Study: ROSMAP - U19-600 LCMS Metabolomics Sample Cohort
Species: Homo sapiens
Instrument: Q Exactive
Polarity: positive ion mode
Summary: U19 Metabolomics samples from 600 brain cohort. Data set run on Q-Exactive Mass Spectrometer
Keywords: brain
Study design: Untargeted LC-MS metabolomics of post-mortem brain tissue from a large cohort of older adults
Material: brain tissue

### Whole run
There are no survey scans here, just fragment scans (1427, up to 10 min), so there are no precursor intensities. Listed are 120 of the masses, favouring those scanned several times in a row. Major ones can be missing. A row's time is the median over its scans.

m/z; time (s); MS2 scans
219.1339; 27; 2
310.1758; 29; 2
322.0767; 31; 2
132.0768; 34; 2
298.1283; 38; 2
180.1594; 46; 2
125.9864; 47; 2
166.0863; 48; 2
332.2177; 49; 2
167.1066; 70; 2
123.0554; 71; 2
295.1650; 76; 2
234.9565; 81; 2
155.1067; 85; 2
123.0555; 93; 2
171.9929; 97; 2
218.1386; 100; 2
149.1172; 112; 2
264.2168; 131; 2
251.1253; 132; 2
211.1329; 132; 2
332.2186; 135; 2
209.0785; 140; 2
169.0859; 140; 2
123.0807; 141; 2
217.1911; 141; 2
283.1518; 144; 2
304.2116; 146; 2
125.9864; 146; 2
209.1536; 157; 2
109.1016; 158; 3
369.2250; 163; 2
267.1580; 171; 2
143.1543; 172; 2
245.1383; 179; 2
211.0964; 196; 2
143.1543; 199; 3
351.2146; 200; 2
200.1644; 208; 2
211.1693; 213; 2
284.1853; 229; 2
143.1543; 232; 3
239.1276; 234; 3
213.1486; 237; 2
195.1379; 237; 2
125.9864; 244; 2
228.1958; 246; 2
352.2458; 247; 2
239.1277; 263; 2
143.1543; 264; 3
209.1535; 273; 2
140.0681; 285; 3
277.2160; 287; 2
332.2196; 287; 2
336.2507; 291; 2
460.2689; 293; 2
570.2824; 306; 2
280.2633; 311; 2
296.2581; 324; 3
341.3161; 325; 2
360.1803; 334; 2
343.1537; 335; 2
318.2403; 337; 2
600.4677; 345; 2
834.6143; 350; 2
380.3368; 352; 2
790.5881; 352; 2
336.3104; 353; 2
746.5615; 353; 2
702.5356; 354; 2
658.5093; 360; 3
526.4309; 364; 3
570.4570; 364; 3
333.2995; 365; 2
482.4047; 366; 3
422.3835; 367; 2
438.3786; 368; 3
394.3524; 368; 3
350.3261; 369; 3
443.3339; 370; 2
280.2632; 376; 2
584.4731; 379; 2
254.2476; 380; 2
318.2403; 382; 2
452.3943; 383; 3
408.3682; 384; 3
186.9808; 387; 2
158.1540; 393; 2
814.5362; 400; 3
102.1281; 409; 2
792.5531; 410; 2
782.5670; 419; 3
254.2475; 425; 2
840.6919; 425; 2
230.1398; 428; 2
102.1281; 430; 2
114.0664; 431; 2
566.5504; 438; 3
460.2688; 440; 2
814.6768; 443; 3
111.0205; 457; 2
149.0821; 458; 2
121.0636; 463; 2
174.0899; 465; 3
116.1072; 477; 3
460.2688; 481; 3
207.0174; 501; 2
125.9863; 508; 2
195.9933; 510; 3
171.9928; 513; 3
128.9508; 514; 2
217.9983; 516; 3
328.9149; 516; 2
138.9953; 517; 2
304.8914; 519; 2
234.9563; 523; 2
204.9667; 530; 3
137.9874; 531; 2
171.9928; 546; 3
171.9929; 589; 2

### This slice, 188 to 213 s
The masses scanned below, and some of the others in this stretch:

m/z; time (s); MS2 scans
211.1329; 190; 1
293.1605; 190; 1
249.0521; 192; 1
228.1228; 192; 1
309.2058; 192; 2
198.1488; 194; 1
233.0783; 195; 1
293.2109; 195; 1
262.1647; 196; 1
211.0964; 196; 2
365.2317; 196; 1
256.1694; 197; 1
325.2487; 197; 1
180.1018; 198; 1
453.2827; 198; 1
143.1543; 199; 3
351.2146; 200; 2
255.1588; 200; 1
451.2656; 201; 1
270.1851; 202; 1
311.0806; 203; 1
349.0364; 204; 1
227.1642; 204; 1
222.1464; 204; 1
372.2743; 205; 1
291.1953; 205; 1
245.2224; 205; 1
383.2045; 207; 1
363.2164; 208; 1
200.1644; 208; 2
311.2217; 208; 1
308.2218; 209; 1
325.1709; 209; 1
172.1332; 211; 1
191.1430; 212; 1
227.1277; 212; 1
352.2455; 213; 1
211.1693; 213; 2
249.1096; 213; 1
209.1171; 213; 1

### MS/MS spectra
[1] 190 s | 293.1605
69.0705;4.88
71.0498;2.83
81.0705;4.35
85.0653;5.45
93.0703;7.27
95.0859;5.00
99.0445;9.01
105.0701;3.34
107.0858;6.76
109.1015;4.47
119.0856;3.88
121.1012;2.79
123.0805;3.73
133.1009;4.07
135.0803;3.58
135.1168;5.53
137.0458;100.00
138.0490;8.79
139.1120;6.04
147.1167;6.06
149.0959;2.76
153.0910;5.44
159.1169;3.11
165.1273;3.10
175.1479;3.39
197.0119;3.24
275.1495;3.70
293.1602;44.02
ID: Level 4: C14H20N4O3 | [M+H]+.
Peaks:
293.1602 = C14H21N4O3+ precursor
153.0910 = C9H13O2+
147.1167 = C11H15+
139.1120 = C9H15O+
137.0458 = C5H5N4O+
135.1168 = C10H15+
133.1009 = C10H13+
109.1015 = C8H13+
107.0858 = C8H11+
99.0445 = C5H7O2+
95.0859 = C7H11+
93.0703 = C7H9+
85.0653 = C5H9O+
81.0705 = C6H9+
69.0705 = C5H9+

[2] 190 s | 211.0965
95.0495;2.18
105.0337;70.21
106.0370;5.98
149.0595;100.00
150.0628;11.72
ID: [M+H]+ of C11H14O4, probably 2-(2-Hydroxyethoxy)ethyl benzoate, O=C(OCCOCCO)c1ccccc1. Likely class: Benzene and substituted derivatives.
Peaks:
149.0595 = C9H9O2+
105.0337 = C7H5O+ benzoyl
Chance of each structure for C11H14O4 [M+H]+:
2-(2-Hydroxyethoxy)ethyl benzoate, O=C(OCCOCCO)c1ccccc1: 0.76
other: 0.24

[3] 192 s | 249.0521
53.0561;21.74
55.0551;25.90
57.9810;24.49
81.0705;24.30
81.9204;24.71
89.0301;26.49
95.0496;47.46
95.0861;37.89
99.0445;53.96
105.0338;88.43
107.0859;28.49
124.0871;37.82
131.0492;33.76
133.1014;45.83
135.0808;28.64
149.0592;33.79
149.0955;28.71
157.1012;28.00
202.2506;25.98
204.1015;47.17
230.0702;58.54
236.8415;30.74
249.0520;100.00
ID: Comes out with scan 2, and together they fit one molecule, C11H14O4, as [M+H]+ there and [M+K]+ here. From this scan alone: Ion formula probably C14H10NaO3+. A better scan would help confirm this.

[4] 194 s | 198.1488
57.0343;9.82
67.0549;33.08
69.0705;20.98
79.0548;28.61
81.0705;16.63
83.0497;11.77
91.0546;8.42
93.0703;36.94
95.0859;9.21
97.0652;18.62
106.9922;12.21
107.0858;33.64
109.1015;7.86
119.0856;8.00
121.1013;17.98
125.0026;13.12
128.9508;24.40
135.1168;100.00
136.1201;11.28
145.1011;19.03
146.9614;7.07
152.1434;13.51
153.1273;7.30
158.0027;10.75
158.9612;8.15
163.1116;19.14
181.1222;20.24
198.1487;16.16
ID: Ion formula probably C11H20NO2+.
Peaks:
198.1487 = C11H20NO2+ precursor
181.1222 = C11H17O2+
163.1116 = C11H15O+
153.1273 = C10H17O+
152.1434 = C10H18N+
145.1011 = C11H13+
135.1168 = C10H15+
121.1013 = C9H13+
119.0856 = C9H11+
109.1015 = C8H13+
107.0858 = C8H11+
97.0652 = C6H9O+
95.0859 = C7H11+
93.0703 = C7H9+
91.0546 = C7H7+
83.0497 = C5H7O+
81.0705 = C6H9+
79.0548 = C6H7+
69.0705 = C5H9+
67.0549 = C5H7+
57.0343 = C3H5O+

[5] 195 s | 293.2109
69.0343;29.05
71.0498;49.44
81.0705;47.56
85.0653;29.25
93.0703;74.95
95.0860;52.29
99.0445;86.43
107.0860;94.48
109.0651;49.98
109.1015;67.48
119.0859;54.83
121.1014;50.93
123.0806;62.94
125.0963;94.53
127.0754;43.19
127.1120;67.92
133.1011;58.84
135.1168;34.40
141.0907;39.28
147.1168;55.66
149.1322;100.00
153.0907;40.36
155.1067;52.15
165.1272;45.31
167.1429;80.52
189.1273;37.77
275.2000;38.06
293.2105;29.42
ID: Ion formula C18H29O3+; adduct and structure open.
Peaks:
293.2105 = C18H29O3+ precursor
275.2000 = C18H27O2+
189.1273 = C13H17O+
167.1429 = C11H19O+
165.1272 = C11H17O+
155.1067 = C9H15O2+
153.0907 = C9H13O2+
149.1322 = C11H17+
147.1168 = C11H15+
141.0907 = C8H13O2+
135.1168 = C10H15+
133.1011 = C10H13+
127.1120 = C8H15O+
127.0754 = C7H11O2+
125.0963 = C8H13O+
123.0806 = C8H11O+
121.1014 = C9H13+
119.0859 = C9H11+
109.1015 = C8H13+
109.0651 = C7H9O+
107.0860 = C8H11+
99.0445 = C5H7O2+
95.0860 = C7H11+
93.0703 = C7H9+
85.0653 = C5H9O+
81.0705 = C6H9+
71.0498 = C4H7O+
69.0343 = C4H5O+

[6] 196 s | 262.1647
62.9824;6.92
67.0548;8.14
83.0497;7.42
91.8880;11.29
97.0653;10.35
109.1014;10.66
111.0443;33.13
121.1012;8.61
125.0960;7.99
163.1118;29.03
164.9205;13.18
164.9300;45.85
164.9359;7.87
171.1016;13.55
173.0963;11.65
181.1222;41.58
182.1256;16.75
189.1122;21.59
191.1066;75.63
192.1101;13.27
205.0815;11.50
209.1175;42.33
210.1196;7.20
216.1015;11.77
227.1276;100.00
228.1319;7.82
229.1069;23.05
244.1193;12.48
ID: Ion C12H24NO5+, likely [M+NH4]+ of C12H20O5; structure open.
Peaks:
227.1276 = C12H19O4+
209.1175 = C12H17O3+
191.1066 = C12H15O2+
189.1122 = C9H17O4+
181.1222 = C11H17O2+
173.0963 = C12H13O+
171.1016 = C9H15O3+
163.1118 = C11H15O+
125.0960 = C8H13O+
121.1012 = C9H13+
111.0443 = C6H7O2+
109.1014 = C8H13+
97.0653 = C6H9O+
83.0497 = C5H7O+
67.0548 = C5H7+

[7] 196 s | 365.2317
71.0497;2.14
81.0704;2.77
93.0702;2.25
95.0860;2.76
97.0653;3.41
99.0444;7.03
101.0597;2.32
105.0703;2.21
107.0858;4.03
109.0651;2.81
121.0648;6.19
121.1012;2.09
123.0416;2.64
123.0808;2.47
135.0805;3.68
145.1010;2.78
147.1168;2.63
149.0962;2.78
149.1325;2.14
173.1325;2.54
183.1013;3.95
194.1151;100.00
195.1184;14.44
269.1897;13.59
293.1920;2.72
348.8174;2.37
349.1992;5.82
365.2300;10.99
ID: Ion C21H33O5+, likely [M+H]+ of C21H32O5; structure open. Likely class: Steroids and steroid derivatives. A better scan would help confirm this.
Peaks:
365.2300 = C21H33O5+ precursor
269.1897 = C19H25O+
121.0648 = C8H9O+
107.0858 = C8H11+
99.0444 = C5H7O2+
Chance of each structure for C21H32O5 [M+H]+:
20alpha-Dihydrocortisol, CC12CCC(=O)C=C1CCC1C2C(O)CC2(C)C1CCC2(O)C(O)CO: 0.37
CC12C(=CC(=O)CC1O)CCC1C2CCC2(C)C1CCC2(O)C(O)CO: 0.06
other: 0.57

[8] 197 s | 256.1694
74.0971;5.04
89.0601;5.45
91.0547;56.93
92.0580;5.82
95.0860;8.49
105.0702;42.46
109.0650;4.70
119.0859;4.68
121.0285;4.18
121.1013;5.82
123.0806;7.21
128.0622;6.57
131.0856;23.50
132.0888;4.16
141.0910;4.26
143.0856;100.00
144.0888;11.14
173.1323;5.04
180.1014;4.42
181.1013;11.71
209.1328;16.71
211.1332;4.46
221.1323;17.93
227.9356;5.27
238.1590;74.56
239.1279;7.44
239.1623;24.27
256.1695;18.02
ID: Ion formula C17H22NO+; adduct and structure open.
Peaks:
256.1695 = C17H22NO+ precursor
238.1590 = C17H20N+
221.1323 = C17H17+
209.1328 = C16H17+
181.1013 = C14H13+
173.1323 = C13H17+
143.0856 = C11H11+
131.0856 = C10H11+
123.0806 = C8H11O+
121.1013 = C9H13+
119.0859 = C9H11+
109.0650 = C7H9O+
105.0702 = C8H9+
95.0860 = C7H11+
91.0547 = C7H7+
74.0971 = C4H12N+

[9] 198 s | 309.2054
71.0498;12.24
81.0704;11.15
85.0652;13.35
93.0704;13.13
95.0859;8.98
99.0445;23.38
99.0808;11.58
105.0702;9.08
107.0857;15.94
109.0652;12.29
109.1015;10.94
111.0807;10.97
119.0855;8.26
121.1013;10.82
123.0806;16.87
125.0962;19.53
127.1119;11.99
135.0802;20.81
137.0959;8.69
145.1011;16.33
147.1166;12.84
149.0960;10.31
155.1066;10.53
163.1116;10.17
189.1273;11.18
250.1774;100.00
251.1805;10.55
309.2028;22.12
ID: Ion formula C18H29O4+; adduct and structure open.
Peaks:
309.2028 = C18H29O4+ precursor
189.1273 = C13H17O+
163.1116 = C11H15O+
155.1066 = C9H15O2+
149.0960 = C10H13O+
147.1166 = C11H15+
145.1011 = C11H13+
137.0959 = C9H13O+
135.0802 = C9H11O+
127.1119 = C8H15O+
125.0962 = C8H13O+
123.0806 = C8H11O+
121.1013 = C9H13+
119.0855 = C9H11+
111.0807 = C7H11O+
109.1015 = C8H13+
109.0652 = C7H9O+
107.0857 = C8H11+
105.0702 = C8H9+
99.0808 = C6H11O+
99.0445 = C5H7O2+
95.0859 = C7H11+
93.0704 = C7H9+
85.0652 = C5H9O+
81.0704 = C6H9+
71.0498 = C4H7O+

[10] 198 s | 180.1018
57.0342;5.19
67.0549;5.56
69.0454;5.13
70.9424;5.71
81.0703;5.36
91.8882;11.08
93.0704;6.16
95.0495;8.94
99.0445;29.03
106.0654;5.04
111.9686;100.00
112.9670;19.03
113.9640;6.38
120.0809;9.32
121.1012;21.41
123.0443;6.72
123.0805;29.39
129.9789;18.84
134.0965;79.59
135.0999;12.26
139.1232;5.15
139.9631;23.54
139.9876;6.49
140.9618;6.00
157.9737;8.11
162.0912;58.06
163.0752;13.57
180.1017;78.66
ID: Ion C10H14NO2+, likely [M+H]+ of C10H13NO2; structure open.
Peaks:
180.1017 = C10H14NO2+ precursor
163.0752 = C10H11O2+
162.0912 = C10H12NO+
134.0965 = C9H12N+
123.0805 = C8H11O+
123.0443 = C7H7O2+
121.1012 = C9H13+
120.0809 = C8H10N+
106.0654 = C7H8N+
99.0445 = C5H7O2+
95.0495 = C6H7O+
93.0704 = C7H9+
81.0703 = C6H9+
67.0549 = C5H7+
57.0342 = C3H5O+

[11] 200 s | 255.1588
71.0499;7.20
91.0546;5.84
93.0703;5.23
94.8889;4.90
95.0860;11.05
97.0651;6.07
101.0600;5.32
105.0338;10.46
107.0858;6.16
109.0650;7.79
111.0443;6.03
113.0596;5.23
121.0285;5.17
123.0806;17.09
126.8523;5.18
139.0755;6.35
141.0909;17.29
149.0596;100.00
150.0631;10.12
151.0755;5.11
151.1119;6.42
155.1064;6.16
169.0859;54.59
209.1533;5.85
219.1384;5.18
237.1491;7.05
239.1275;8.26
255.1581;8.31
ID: Ion C14H23O4+, likely [M+H]+ of C14H22O4; structure open.
Peaks:
255.1581 = C14H23O4+ precursor
239.1275 = C13H19O4+
237.1491 = C14H21O3+
219.1384 = C14H19O2+
209.1533 = C13H21O2+
169.0859 = C9H13O3+
155.1064 = C9H15O2+
151.1119 = C10H15O+
151.0755 = C9H11O2+
141.0909 = C8H13O2+
139.0755 = C8H11O2+
123.0806 = C8H11O+
121.0285 = C7H5O2+
113.0596 = C6H9O2+
111.0443 = C6H7O2+
109.0650 = C7H9O+
107.0858 = C8H11+
105.0338 = C7H5O+
101.0600 = C5H9O2+
97.0651 = C6H9O+
95.0860 = C7H11+
93.0703 = C7H9+
91.0546 = C7H7+
71.0499 = C4H7O+

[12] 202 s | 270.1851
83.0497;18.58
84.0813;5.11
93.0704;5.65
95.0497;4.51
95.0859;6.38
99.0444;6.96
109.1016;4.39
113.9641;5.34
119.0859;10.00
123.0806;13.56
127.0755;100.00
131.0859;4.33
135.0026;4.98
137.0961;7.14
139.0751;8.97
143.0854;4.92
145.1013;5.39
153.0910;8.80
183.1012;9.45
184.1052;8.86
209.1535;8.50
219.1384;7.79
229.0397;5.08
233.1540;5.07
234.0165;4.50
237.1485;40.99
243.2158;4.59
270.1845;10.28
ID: Low-mass fragments fit 145.1013 C11H13+, 137.0961 C9H13O+, 123.0806 C8H11O+, 119.0859 C9H11+, 95.0859 C7H11+, 93.0704 C7H9+, 84.0813 C5H10N+, 83.0497 C5H7O+. No confident formula. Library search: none.

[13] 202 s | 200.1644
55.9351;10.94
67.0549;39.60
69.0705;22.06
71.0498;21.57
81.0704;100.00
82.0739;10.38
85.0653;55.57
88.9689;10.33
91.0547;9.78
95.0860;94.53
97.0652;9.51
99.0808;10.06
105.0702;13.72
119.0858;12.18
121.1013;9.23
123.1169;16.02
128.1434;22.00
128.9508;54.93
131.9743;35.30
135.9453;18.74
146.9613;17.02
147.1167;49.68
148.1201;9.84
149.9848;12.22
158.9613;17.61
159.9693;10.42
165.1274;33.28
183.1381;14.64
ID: Ion formula C11H22NO2+; adduct and structure open.
Peaks:
183.1381 = C11H19O2+
165.1274 = C11H17O+
147.1167 = C11H15+
123.1169 = C9H15+
121.1013 = C9H13+
119.0858 = C9H11+
105.0702 = C8H9+
99.0808 = C6H11O+
97.0652 = C6H9O+
95.0860 = C7H11+
91.0547 = C7H7+
85.0653 = C5H9O+
81.0704 = C6H9+
71.0498 = C4H7O+
69.0705 = C5H9+
67.0549 = C5H7+

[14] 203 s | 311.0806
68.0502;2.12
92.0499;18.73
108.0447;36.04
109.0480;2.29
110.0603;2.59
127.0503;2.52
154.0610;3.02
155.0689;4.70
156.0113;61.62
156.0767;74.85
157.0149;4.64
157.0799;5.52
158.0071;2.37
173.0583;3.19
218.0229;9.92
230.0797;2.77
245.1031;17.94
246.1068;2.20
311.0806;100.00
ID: C12H14N4O4S, seen as [M+H]+. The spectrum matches Sulfadimethoxine, c1cc(N)ccc1S(=O)(=O)Nc1cc(OC)nc(OC)n1 (MSI level 2). The spectrum does not separate it from Sulfadoxine (COc1ncnc(NS(=O)(=O)c2ccc(N)cc2)c1OC).
Peaks:
311.0806 = C12H15N4O4S+ precursor
245.1031 = C12H13N4O2+
218.0229 = C6H8N3O4S+
156.0767 = C6H10N3O2+
156.0113 = C6H6NO2S+
154.0610 = C6H8N3O2+
127.0503 = C5H7N2O2+
110.0603 = C6H8NO+
108.0447 = C6H6NO+
92.0499 = C6H6N+

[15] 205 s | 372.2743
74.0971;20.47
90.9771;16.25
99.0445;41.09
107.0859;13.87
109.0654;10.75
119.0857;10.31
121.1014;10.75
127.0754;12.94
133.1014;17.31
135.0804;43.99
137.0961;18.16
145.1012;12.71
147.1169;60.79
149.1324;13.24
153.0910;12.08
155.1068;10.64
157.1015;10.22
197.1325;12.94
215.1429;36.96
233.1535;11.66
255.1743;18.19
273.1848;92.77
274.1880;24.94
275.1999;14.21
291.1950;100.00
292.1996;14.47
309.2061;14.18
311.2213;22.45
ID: Ion formula probably C20H38NO5+.
Peaks:
311.2213 = C18H31O4+
309.2061 = C18H29O4+
291.1950 = C18H27O3+
273.1848 = C18H25O2+
255.1743 = C18H23O+
197.1325 = C15H17+
157.1015 = C12H13+
155.1068 = C9H15O2+
153.0910 = C9H13O2+
149.1324 = C11H17+
147.1169 = C11H15+
145.1012 = C11H13+
137.0961 = C9H13O+
135.0804 = C9H11O+
133.1014 = C10H13+
127.0754 = C7H11O2+
121.1014 = C9H13+
119.0857 = C9H11+
109.0654 = C7H9O+
107.0859 = C8H11+
99.0445 = C5H7O2+

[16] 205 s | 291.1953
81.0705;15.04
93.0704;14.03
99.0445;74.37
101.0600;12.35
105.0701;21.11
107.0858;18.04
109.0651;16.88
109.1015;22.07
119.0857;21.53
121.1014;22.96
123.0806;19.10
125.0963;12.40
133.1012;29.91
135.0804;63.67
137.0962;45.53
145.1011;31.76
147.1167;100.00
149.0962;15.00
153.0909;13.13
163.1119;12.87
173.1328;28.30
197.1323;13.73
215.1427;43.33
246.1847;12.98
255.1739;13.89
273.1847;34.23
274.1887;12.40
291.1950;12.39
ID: Ion formula C18H27O3+; adduct and structure open.
Peaks:
291.1950 = C18H27O3+ precursor
273.1847 = C18H25O2+
255.1739 = C18H23O+
215.1427 = C15H19O+
197.1323 = C15H17+
173.1328 = C13H17+
163.1119 = C11H15O+
153.0909 = C9H13O2+
149.0962 = C10H13O+
147.1167 = C11H15+
145.1011 = C11H13+
137.0962 = C9H13O+
135.0804 = C9H11O+
133.1012 = C10H13+
125.0963 = C8H13O+
123.0806 = C8H11O+
121.1014 = C9H13+
119.0857 = C9H11+
109.1015 = C8H13+
109.0651 = C7H9O+
107.0858 = C8H11+
105.0701 = C8H9+
101.0600 = C5H9O2+
99.0445 = C5H7O2+
93.0704 = C7H9+
81.0705 = C6H9+

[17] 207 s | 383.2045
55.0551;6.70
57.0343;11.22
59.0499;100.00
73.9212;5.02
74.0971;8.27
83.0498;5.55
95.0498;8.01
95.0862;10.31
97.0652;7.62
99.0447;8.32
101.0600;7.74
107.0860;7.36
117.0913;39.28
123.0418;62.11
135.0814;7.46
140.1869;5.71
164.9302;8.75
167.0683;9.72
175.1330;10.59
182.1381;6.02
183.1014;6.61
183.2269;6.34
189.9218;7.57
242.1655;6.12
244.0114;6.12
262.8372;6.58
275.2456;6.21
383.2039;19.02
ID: Low-mass fragments fit 117.0913 C6H13O2+, 107.0860 C8H11+, 101.0600 C5H9O2+, 97.0652 C6H9O+. No confident formula. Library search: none.

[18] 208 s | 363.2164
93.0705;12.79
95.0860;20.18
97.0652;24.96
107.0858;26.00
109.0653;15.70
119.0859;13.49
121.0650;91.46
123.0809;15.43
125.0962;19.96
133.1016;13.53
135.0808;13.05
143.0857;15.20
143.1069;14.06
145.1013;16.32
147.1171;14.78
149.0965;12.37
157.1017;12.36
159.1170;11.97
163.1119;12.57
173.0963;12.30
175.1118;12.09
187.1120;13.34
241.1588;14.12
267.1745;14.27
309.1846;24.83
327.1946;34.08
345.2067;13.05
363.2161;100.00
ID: Likely Hydrocortisone, CC12CCC(=O)C=C1CCC1C2C(O)CC2(C)C1CCC2(O)C(=O)CO or a close isomer (C21H30O5, [M+H]+). Likely class: Steroids and steroid derivatives.
Peaks:
363.2161 = C21H31O5+ precursor
345.2067 = C21H29O4+
309.1846 = C21H25O2+
267.1745 = C19H23O+
241.1588 = C17H21O+
187.1120 = C13H15O+
175.1118 = C12H15O+
173.0963 = C12H13O+
163.1119 = C11H15O+
159.1170 = C12H15+
157.1017 = C12H13+
149.0965 = C10H13O+
147.1171 = C11H15+
145.1013 = C11H13+
143.1069 = C8H15O2+
143.0857 = C11H11+
135.0808 = C9H11O+
133.1016 = C10H13+
125.0962 = C8H13O+
123.0809 = C8H11O+
121.0650 = C8H9O+
119.0859 = C9H11+
109.0653 = C7H9O+
107.0858 = C8H11+
97.0652 = C6H9O+
95.0860 = C7H11+
93.0705 = C7H9+
Chance of each structure for C21H30O5 [M+H]+:
Hydrocortisone, CC12CCC(=O)C=C1CCC1C2C(O)CC2(C)C1CCC2(O)C(=O)CO: 0.25
18-hydroxycorticosterone, CC12CCC(=O)C=C1CCC1C2C(O)CC2(CO)C(C(=O)CO)CCC12: 0.10
CC12CCC(=O)C=C1CCC1C2C(O)(O)CC2(C)C(C(=O)CO)CCC12: 0.04
CC12CCC(=O)C=C1CCC1C3CCC(O)(C(=O)CO)C3(C)CCC12O: 0.04
other: 0.57

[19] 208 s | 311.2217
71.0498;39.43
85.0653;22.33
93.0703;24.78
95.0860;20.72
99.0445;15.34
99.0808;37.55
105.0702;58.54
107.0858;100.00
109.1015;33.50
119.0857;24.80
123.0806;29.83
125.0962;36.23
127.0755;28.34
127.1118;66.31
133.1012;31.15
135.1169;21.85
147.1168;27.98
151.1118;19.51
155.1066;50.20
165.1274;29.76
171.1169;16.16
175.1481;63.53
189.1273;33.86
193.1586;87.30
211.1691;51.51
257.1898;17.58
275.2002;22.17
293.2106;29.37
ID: Ion formula C18H31O4+; adduct and structure open.
Peaks:
293.2106 = C18H29O3+
275.2002 = C18H27O2+
257.1898 = C18H25O+
211.1691 = C13H23O2+
193.1586 = C13H21O+
175.1481 = C13H19+
171.1169 = C13H15+
165.1274 = C11H17O+
155.1066 = C9H15O2+
151.1118 = C10H15O+
147.1168 = C11H15+
135.1169 = C10H15+
133.1012 = C10H13+
127.1118 = C8H15O+
127.0755 = C7H11O2+
125.0962 = C8H13O+
123.0806 = C8H11O+
119.0857 = C9H11+
109.1015 = C8H13+
107.0858 = C8H11+
105.0702 = C8H9+
99.0808 = C6H11O+
99.0445 = C5H7O2+
95.0860 = C7H11+
93.0703 = C7H9+
85.0653 = C5H9O+
71.0498 = C4H7O+

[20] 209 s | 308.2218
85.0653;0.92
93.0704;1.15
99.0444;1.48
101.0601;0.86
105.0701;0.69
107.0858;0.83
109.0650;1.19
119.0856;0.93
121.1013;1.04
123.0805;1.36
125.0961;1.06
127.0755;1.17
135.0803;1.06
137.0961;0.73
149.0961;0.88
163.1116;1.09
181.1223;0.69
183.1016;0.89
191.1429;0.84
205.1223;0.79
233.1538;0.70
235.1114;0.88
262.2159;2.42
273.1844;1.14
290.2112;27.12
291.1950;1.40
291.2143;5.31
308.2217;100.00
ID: Ion formula C18H30NO3+; adduct and structure open.
Peaks:
308.2217 = C18H30NO3+ precursor
291.1950 = C18H27O3+
290.2112 = C18H28NO2+
273.1844 = C18H25O2+
262.2159 = C17H28NO+
163.1116 = C11H15O+
127.0755 = C7H11O2+
123.0805 = C8H11O+
109.0650 = C7H9O+
99.0444 = C5H7O2+
93.0704 = C7H9+

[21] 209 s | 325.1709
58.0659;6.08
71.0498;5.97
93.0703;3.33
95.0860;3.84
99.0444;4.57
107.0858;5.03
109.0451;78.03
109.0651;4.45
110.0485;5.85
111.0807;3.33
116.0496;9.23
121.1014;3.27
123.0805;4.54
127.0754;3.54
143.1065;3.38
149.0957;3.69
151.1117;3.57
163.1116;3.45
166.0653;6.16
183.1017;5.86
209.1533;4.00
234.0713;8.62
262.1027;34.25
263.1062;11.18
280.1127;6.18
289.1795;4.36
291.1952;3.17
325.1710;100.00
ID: Citalopram, CN(C)CCCC1(c2ccc(F)cc2)OCc2cc(C#N)ccc21 or a close isomer (C20H21FN2O, [M+H]+).
Peaks:
325.1710 = C20H22FN2O+ precursor
280.1127 = C18H15FNO+
262.1027 = C18H13FN+
166.0653 = C12H8N+
163.1116 = C11H15O+
151.1117 = C10H15O+
149.0957 = C10H13O+
123.0805 = C8H11O+
121.1014 = C9H13+
116.0496 = C8H6N+
111.0807 = C7H11O+
109.0651 = C7H9O+
109.0451 = C7H6F+
107.0858 = C8H11+
95.0860 = C7H11+
71.0498 = C4H7O+
58.0659 = C3H8N+
Chance of each structure for C20H21FN2O [M+H]+:
Citalopram, CN(C)CCCC1(c2ccc(F)cc2)OCc2cc(C#N)ccc21: 0.48
other: 0.52

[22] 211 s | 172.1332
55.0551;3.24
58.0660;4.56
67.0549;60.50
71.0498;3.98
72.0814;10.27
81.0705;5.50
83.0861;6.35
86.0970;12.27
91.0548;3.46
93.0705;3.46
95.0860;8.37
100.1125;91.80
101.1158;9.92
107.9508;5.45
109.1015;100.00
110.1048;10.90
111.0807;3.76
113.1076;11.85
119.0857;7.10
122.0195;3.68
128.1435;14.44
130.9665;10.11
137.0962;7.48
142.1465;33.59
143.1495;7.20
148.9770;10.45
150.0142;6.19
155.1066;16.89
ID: Ion formula C9H18NO2+; adduct and structure open.
Peaks:
155.1066 = C9H15O2+
137.0962 = C9H13O+
119.0857 = C9H11+
109.1015 = C8H13+
95.0860 = C7H11+
83.0861 = C6H11+
81.0705 = C6H9+
67.0549 = C5H7+

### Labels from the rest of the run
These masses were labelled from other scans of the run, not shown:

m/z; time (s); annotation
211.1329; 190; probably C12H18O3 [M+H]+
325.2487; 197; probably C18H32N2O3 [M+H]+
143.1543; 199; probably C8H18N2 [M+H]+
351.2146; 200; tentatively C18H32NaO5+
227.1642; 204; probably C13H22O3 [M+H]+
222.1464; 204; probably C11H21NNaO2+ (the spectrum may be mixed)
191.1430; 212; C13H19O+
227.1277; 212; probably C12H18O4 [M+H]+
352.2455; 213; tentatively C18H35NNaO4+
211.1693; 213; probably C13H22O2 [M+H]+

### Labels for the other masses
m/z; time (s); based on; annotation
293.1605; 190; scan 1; probably C14H20N4O3 [M+H]+
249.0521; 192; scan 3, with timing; tentatively C14H10NaO3+, though it may just be [M+K]+ of the molecule that gives 211.0964 (likely 2-(2-Hydroxyethoxy)ethyl benzoate), usually a lab contaminant
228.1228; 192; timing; probably [M+NH4]+ of the molecule that gives 211.0964 (likely 2-(2-Hydroxyethoxy)ethyl benzoate), usually a lab contaminant
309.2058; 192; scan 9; C18H29O4+
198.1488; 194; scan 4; tentatively C11H20NO2+
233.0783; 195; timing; probably [M+Na]+ of the molecule that gives 211.0964 (likely 2-(2-Hydroxyethoxy)ethyl benzoate), usually a lab contaminant
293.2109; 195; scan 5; C18H29O3+
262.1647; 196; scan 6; probably C12H20O5 [M+NH4]+
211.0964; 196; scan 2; likely 2-(2-Hydroxyethoxy)ethyl benzoate, C11H14O4 [M+H]+, usually a lab contaminant
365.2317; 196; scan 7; probably C21H32O5 [M+H]+
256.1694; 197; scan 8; C17H22NO+
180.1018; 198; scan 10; probably C10H13NO2 [M+H]+
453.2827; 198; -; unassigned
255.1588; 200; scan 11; probably C14H22O4 [M+H]+
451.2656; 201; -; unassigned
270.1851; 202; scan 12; unassigned
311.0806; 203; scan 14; putatively Sulfadimethoxine or an isomer, C12H14N4O4S [M+H]+, often an added standard
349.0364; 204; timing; probably [M+K]+ of the molecule that gives 311.0806 (putatively Sulfadimethoxine or an isomer), often an added standard
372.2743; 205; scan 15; tentatively C20H38NO5+
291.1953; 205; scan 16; C18H27O3+
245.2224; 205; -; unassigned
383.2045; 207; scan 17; unassigned
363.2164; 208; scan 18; likely Hydrocortisone or an isomer, C21H30O5 [M+H]+
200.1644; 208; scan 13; C11H22NO2+
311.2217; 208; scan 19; C18H31O4+
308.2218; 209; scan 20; C18H30NO3+
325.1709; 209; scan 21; Citalopram or an isomer, C20H21FN2O [M+H]+
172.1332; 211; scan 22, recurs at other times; C9H18NO2+ (perhaps background, or a peak's tail)
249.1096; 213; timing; probably [M+Na]+ of the molecule that gives 227.1277 (C12H18O4)
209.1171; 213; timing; probably [M+H-H2O]+ of the molecule that gives 227.1277 (C12H18O4)

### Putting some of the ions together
- At 196 s, 3 masses probably come from one molecule, likely 2-(2-Hydroxyethoxy)ethyl benzoate (C11H14O4), usually a lab contaminant: 211.0964 [M+H]+, 233.0783 [M+Na]+ and 228.1228 [M+NH4]+.
- At 203 s, 2 masses probably come from one molecule, putatively Sulfadimethoxine or an isomer (C12H14N4O4S), often an added standard: 311.0806 [M+H]+ and 349.0364 [M+K]+.
- At 212 s, 3 masses probably come from one molecule, C12H18O4: 227.1277 [M+H]+, 249.1096 [M+Na]+ and 209.1171 [M+H-H2O]+.